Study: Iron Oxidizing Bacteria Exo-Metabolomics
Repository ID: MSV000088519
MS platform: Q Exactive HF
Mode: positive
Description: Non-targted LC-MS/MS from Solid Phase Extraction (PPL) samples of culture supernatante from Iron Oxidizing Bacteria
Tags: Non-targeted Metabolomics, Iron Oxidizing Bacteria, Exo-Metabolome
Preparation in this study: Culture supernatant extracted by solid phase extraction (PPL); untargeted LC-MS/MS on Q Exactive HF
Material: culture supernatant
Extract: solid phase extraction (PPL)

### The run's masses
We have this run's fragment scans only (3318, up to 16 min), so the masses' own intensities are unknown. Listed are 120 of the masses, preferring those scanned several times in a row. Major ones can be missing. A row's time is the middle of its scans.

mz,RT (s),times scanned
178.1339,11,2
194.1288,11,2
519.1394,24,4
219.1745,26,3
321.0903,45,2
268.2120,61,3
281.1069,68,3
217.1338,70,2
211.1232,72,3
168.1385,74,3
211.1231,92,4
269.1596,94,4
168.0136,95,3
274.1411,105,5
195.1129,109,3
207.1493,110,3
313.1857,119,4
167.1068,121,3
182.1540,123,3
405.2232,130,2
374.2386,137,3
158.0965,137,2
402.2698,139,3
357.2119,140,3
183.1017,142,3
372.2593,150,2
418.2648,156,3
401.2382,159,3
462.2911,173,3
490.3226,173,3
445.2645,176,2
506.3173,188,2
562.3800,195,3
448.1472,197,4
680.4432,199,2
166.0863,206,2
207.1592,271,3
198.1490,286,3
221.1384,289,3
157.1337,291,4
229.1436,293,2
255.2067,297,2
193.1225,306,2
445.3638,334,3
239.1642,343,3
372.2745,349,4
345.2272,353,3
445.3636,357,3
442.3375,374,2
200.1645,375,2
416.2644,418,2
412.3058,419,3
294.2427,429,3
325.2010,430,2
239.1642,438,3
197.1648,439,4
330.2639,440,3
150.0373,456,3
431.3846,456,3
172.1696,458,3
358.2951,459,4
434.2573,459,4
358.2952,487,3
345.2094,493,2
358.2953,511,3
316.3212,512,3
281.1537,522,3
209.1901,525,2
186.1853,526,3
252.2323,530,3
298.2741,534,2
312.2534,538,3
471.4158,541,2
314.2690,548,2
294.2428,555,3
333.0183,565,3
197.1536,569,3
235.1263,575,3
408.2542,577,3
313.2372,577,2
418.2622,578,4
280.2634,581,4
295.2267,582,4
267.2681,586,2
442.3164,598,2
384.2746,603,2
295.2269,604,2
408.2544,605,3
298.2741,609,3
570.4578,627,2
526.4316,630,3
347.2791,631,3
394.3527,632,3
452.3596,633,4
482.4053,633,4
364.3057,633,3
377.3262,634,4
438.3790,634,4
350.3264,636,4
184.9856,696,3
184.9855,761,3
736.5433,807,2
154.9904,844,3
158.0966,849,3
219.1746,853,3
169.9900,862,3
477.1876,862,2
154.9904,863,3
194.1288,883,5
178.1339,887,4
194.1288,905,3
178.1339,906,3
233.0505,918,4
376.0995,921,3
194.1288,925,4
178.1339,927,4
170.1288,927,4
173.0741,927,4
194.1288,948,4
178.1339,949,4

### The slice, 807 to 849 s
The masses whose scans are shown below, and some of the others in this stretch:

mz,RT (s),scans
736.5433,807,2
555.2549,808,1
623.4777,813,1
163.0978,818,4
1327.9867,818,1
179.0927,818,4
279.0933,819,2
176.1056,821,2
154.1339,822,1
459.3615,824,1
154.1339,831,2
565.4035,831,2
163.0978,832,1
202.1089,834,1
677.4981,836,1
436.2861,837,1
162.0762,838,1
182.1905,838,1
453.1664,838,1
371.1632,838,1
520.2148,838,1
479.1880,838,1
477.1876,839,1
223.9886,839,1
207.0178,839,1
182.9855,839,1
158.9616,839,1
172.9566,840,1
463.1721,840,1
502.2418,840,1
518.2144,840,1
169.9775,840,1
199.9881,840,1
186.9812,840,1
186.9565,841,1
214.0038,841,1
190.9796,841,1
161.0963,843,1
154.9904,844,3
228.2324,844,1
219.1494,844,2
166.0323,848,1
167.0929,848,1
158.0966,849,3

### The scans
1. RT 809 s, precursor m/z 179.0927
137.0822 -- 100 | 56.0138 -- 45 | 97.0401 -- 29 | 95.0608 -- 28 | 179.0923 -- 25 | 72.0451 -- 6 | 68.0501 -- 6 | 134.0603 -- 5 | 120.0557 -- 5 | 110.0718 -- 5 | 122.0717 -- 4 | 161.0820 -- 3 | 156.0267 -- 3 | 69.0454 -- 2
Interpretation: C8H11N4O+; most likely C8H10N4O as [M+H]+. No structure assigned. Estimated probability 0.89.
Assigned peaks:
  56.0138 C2H2NO+
  68.0501 C4H6N+
  72.0451 C3H6NO+
  95.0608 C5H7N2+
  97.0401 C4H5N2O+
  110.0718 C5H8N3+
  120.0557 C6H6N3+
  122.0717 C6H8N3+
  137.0822 C6H9N4+
  179.0923 precursor
Chance of each structure for C8H10N4O [M+H]+:
  5-methyl-3-[(4-methylpyrazol-1-yl)methyl]-1,2,4-oxadiazole, Cc1cnn(Cc2noc(C)n2)c1, p=11%
  5-methyl-3-[(5-methylpyrazol-1-yl)methyl]-1,2,4-oxadiazole, Cc1nc(Cn2nccc2C)no1, p=5%
  5-methyl-3-[(3-methylpyrazol-1-yl)methyl]-1,2,4-oxadiazole, Cc1ccn(Cc2noc(C)n2)n1, p=4%
  not listed, p=80%

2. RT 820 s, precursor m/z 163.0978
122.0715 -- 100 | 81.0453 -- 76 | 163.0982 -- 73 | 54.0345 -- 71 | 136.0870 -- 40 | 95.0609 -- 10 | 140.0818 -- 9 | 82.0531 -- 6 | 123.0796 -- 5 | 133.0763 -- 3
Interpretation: Composition C8H11N4+; not identified further. Estimated probability 1.00.
Assigned peaks:
  54.0345 C3H4N+
  81.0453 C4H5N2+
  95.0609 C5H7N2+
  122.0715 C6H8N3+
  136.0870 C7H10N3+
  163.0982 precursor

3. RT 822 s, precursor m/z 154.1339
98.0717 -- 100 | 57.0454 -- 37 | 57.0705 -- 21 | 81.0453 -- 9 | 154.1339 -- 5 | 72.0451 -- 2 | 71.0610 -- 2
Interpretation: C8H16N3+; most likely C8H15N3 as [M+H]+. No structure assigned. Estimated probability 0.95.
Assigned peaks:
  57.0454 C2H5N2+
  57.0705 C4H9+
  81.0453 C4H5N2+
  98.0717 C4H8N3+
  154.1339 precursor

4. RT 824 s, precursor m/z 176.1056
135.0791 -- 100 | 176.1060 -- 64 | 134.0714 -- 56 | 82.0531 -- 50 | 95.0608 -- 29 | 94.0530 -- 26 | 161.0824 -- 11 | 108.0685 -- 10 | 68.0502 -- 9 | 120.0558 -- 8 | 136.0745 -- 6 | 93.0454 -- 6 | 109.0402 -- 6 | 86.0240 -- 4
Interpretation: Low-mass fragments fit 161.0824 C8H9N4+, 134.0714 C7H8N3+, 120.0558 C6H6N3+, 68.0502 C4H6N+. No formula scored well. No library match.

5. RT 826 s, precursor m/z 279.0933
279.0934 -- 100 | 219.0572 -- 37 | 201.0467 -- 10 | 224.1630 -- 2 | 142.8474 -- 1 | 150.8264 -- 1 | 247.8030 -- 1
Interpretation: Best ion formula, uncertain: C18H16OP+.

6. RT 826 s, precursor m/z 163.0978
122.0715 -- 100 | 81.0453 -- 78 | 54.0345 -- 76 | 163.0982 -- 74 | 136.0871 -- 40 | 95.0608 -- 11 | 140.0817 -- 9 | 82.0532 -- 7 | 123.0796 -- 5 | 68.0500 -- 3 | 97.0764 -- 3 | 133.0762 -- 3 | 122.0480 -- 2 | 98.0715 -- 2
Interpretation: Composition C8H11N4+; not identified further. Estimated probability 1.00.
Assigned peaks:
  54.0345 C3H4N+
  81.0453 C4H5N2+
  95.0608 C5H7N2+
  122.0715 C6H8N3+
  136.0871 C7H10N3+
  163.0982 precursor

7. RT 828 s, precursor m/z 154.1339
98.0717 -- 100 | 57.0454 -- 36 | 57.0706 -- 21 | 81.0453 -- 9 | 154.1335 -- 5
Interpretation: C8H16N3+; most likely C8H15N3 as [M+H]+. No structure assigned. Estimated probability 0.95.
Assigned peaks:
  57.0454 C2H5N2+
  57.0706 C4H9+
  81.0453 C4H5N2+
  98.0717 C4H8N3+
  154.1335 precursor

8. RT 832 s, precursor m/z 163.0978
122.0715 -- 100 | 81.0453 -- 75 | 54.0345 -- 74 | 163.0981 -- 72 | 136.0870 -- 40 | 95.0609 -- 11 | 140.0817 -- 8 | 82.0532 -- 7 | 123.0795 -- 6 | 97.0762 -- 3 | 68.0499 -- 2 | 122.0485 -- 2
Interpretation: Composition C8H11N4+; not identified further. Estimated probability 1.00.
Assigned peaks:
  54.0345 C3H4N+
  81.0453 C4H5N2+
  95.0609 C5H7N2+
  122.0715 C6H8N3+
  136.0870 C7H10N3+
  163.0981 precursor

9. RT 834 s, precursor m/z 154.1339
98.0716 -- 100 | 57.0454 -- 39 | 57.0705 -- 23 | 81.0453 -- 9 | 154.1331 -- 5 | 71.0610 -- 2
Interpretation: C8H16N3+; most likely C8H15N3 as [M+H]+. No structure assigned. Estimated probability 0.95.
Assigned peaks:
  57.0454 C2H5N2+
  57.0705 C4H9+
  81.0453 C4H5N2+
  98.0716 C4H8N3+
  154.1331 precursor

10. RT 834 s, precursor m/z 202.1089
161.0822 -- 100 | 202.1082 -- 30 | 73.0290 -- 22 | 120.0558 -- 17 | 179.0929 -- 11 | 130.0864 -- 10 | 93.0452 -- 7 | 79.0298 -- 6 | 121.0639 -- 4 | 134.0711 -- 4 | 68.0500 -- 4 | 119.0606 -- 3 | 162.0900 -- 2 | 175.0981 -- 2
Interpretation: Composition C10H12N5+; not identified further. A better scan would help confirm this. Estimated probability 0.97.
Assigned peaks:
  79.0298 C4H3N2+
  93.0452 C5H5N2+
  120.0558 C6H6N3+
  134.0711 C7H8N3+
  161.0822 C8H9N4+
  202.1082 precursor

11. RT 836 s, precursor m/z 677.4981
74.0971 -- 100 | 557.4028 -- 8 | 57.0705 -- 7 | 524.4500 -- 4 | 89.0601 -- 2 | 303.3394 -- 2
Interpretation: Low-mass fragments fit 74.0971 C4H12N+, 57.0705 C4H9+. No formula scored well. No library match.

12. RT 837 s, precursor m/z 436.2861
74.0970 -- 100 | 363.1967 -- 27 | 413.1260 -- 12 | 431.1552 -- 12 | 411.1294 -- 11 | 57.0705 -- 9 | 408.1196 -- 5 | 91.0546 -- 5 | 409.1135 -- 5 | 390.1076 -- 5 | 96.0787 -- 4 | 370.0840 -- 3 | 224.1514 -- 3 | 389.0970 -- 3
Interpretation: Low-mass fragments fit 91.0546 C7H7+, 74.0970 C4H12N+, 57.0705 C4H9+. No formula scored well. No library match.

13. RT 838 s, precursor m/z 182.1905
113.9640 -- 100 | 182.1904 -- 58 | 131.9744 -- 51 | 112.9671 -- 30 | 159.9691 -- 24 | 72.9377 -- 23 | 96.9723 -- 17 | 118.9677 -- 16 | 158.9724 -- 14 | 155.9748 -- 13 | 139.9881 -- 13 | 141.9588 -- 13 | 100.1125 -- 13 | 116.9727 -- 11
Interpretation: Likely inorganic or metal-containing ion. A better scan would help confirm this. Estimated probability 0.78.

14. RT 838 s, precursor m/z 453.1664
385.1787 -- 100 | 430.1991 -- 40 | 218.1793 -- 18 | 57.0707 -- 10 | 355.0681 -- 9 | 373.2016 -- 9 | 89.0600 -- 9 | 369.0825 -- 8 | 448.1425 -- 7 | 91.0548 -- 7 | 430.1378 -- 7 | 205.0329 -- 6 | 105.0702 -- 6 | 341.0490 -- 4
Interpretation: Low-mass fragments fit 105.0702 C8H9+, 91.0548 C7H7+, 89.0600 C4H9O2+. No formula scored well. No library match.

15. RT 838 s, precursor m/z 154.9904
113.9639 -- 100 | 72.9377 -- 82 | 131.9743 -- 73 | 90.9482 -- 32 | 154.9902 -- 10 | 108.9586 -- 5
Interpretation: Likely inorganic or metal-containing ion. Estimated probability 0.80.

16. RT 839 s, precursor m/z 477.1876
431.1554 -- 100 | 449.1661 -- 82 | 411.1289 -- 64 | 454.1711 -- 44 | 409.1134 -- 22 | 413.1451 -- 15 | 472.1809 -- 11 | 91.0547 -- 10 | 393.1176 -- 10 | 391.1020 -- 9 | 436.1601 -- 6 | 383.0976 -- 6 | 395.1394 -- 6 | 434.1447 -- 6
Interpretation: Low-mass fragments fit 91.0547 C7H7+. No formula scored well. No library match.

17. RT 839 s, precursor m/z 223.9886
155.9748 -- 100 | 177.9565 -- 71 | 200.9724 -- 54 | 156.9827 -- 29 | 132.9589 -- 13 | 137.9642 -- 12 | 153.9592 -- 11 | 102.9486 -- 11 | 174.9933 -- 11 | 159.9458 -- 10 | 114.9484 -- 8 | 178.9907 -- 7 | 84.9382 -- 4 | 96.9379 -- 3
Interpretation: Likely inorganic or metal-containing ion. Estimated probability 0.80.

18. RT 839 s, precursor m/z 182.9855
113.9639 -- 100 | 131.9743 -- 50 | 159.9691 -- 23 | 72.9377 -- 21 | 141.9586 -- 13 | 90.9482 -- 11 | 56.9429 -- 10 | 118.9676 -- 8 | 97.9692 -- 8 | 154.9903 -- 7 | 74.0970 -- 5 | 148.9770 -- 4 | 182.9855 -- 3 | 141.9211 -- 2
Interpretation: Likely inorganic or metal-containing ion. Estimated probability 0.80.

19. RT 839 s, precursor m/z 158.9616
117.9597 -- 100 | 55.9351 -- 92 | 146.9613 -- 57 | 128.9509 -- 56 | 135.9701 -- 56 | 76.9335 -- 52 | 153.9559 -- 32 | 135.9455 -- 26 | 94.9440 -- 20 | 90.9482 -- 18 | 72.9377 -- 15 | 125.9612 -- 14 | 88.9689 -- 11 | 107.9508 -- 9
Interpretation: Likely salt cluster ion. Estimated probability 0.80.

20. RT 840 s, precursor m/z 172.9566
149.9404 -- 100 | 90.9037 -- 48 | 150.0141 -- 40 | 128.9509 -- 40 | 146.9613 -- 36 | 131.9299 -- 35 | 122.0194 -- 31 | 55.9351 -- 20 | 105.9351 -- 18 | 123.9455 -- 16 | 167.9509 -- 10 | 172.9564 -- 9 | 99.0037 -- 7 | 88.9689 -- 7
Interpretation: Likely inorganic or metal-containing ion. Estimated probability 0.80.

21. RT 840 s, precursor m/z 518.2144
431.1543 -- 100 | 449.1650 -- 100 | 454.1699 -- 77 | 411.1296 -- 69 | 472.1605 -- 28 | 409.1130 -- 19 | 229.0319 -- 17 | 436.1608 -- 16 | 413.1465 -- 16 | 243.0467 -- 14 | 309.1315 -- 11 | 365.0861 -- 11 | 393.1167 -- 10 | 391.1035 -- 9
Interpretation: No formula scored well. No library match.

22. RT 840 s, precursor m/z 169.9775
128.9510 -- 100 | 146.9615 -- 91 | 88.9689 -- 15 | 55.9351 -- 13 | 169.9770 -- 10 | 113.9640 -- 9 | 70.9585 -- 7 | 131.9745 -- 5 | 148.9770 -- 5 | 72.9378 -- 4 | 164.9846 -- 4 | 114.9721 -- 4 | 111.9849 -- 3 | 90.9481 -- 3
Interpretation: Likely inorganic or metal-containing ion. Estimated probability 0.80.

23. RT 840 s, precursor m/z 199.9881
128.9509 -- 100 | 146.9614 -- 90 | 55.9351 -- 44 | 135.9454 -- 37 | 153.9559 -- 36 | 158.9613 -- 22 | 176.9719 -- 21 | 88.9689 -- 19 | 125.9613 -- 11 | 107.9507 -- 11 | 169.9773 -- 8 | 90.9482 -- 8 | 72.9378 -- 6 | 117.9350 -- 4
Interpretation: Likely inorganic or metal-containing ion. Estimated probability 0.80.

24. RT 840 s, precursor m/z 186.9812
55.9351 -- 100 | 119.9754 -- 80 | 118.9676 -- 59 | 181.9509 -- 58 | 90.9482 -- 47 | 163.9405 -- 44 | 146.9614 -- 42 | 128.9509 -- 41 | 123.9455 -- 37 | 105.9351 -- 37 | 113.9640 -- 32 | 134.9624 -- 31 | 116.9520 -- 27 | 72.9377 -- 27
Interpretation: Likely inorganic or metal-containing ion. Estimated probability 0.80.

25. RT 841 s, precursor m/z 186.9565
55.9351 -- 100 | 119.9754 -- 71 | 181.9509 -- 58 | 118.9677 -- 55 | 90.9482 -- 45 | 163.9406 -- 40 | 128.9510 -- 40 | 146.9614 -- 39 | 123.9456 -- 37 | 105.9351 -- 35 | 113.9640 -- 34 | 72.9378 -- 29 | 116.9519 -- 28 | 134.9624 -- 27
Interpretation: Likely inorganic or metal-containing ion. Estimated probability 0.80.

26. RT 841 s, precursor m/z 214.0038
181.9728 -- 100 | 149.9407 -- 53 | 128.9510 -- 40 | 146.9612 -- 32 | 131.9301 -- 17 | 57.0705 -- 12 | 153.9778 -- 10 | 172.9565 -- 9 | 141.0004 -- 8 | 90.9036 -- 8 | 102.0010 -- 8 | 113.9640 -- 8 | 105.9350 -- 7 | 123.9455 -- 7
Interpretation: Likely inorganic or metal-containing ion. Estimated probability 0.80.

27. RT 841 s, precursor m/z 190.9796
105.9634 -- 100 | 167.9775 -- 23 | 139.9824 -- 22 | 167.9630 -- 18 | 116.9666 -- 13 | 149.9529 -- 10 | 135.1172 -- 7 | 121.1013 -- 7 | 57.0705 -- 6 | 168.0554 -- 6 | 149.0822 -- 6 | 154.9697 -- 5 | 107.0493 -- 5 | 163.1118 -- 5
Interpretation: Likely inorganic or metal-containing ion. Estimated probability 0.80.

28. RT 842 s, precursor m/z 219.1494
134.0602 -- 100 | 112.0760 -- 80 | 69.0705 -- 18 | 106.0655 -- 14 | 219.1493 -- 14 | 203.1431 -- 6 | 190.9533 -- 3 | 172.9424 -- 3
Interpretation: C13H19N2O+; most likely C13H18N2O as [M+H]+. No structure assigned. Estimated probability 0.96.
Assigned peaks:
  69.0705 C5H9+
  106.0655 C7H8N+
  112.0760 C6H10NO+
  134.0602 C8H8NO+
  219.1493 precursor
Chance of each structure for C13H18N2O [M+H]+:
  N-methyl-N-phenylpiperidine-1-carboxamide, CN(C(=O)N1CCCCC1)c1ccccc1, p=16%
  not listed, p=84%

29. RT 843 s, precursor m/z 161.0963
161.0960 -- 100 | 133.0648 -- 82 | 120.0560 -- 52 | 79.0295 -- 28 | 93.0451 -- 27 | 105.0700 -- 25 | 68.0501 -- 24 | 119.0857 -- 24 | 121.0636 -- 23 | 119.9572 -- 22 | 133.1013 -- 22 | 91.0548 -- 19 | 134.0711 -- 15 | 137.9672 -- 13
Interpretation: Best ion formula, uncertain: C11H13O+.

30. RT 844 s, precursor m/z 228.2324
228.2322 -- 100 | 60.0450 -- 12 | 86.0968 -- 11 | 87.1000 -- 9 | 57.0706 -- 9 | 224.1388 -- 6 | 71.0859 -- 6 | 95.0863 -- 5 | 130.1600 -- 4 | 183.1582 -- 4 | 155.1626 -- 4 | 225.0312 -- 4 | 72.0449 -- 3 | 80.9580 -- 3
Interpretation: Best ion formula, uncertain: C14H30NO+. Estimated probability 0.87.
Assigned peaks:
  57.0706 C4H9+
  60.0450 C2H6NO+
  71.0859 C5H11+
  72.0449 C3H6NO+
  86.0968 C5H12N+
  95.0863 C7H11+
  130.1600 C8H20N+
  228.2322 precursor
Chance of each structure for C14H29NO [M+H]+:
  N-dodecylacetamide, CCCCCCCCCCCCNC(C)=O, p=6%
  Tetradecanamide, CCCCCCCCCCCCCC(N)=O, p=6%
  not listed, p=88%

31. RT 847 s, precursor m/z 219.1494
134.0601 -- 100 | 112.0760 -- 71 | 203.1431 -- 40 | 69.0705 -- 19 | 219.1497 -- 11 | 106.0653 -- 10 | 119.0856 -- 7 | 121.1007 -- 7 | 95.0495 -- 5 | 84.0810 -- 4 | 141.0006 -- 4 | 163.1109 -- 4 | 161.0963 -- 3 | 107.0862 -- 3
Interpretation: C13H19N2O+; most likely C13H18N2O as [M+H]+. No structure assigned. Estimated probability 0.93.
Assigned peaks:
  69.0705 C5H9+
  95.0495 C6H7O+
  106.0653 C7H8N+
  112.0760 C6H10NO+
  119.0856 C9H11+
  121.1007 C9H13+
  134.0601 C8H8NO+
  219.1497 precursor
Chance of each structure for C13H18N2O [M+H]+:
  N-methyl-N-phenylpiperidine-1-carboxamide, CN(C(=O)N1CCCCC1)c1ccccc1, p=16%
  not listed, p=84%

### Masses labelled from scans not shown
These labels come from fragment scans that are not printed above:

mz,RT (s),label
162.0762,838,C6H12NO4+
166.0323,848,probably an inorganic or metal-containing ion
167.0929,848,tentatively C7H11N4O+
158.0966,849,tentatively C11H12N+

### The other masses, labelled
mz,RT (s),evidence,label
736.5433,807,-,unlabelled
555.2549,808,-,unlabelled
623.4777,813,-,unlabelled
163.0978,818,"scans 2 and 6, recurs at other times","C8H11N4+ (perhaps background, or a peak's tail)"
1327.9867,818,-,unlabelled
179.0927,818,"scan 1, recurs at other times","probably C8H10N4O [M+H]+ (perhaps background, or a peak's tail)"
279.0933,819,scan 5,tentatively C18H16OP+
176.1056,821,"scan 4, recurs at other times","unlabelled (perhaps background, or a peak's tail)"
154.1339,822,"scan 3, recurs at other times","probably C8H15N3 [M+H]+ (perhaps background, or a peak's tail)"
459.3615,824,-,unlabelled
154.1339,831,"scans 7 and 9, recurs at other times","probably C8H15N3 [M+H]+ (perhaps background, or a peak's tail)"
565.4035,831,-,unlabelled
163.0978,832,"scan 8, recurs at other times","C8H11N4+ (perhaps background, or a peak's tail)"
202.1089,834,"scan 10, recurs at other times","probably C10H12N5+ (perhaps background, or a peak's tail)"
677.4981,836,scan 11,unlabelled
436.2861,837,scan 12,unlabelled
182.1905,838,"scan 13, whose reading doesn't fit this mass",unlabelled
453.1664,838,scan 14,unlabelled
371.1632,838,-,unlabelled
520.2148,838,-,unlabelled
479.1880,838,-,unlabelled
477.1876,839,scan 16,unlabelled
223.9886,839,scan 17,probably an inorganic or metal-containing ion
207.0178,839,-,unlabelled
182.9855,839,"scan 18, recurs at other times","probably an inorganic or metal-containing ion (perhaps background, or a peak's tail)"
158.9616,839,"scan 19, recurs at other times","probably a salt cluster ion (perhaps background, or a peak's tail)"
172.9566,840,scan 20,probably an inorganic or metal-containing ion
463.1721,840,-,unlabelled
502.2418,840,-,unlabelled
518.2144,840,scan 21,unlabelled
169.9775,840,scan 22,probably an inorganic or metal-containing ion
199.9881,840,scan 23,probably an inorganic or metal-containing ion
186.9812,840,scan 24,probably an inorganic or metal-containing ion
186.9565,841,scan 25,probably an inorganic or metal-containing ion
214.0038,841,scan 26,probably an inorganic or metal-containing ion
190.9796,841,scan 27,probably an inorganic or metal-containing ion
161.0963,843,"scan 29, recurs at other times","tentatively C11H13O+ (perhaps background, or a peak's tail)"
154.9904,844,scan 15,probably an inorganic or metal-containing ion
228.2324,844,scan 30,tentatively C14H30NO+
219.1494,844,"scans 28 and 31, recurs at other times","probably C13H18N2O [M+H]+ (perhaps background, or a peak's tail)"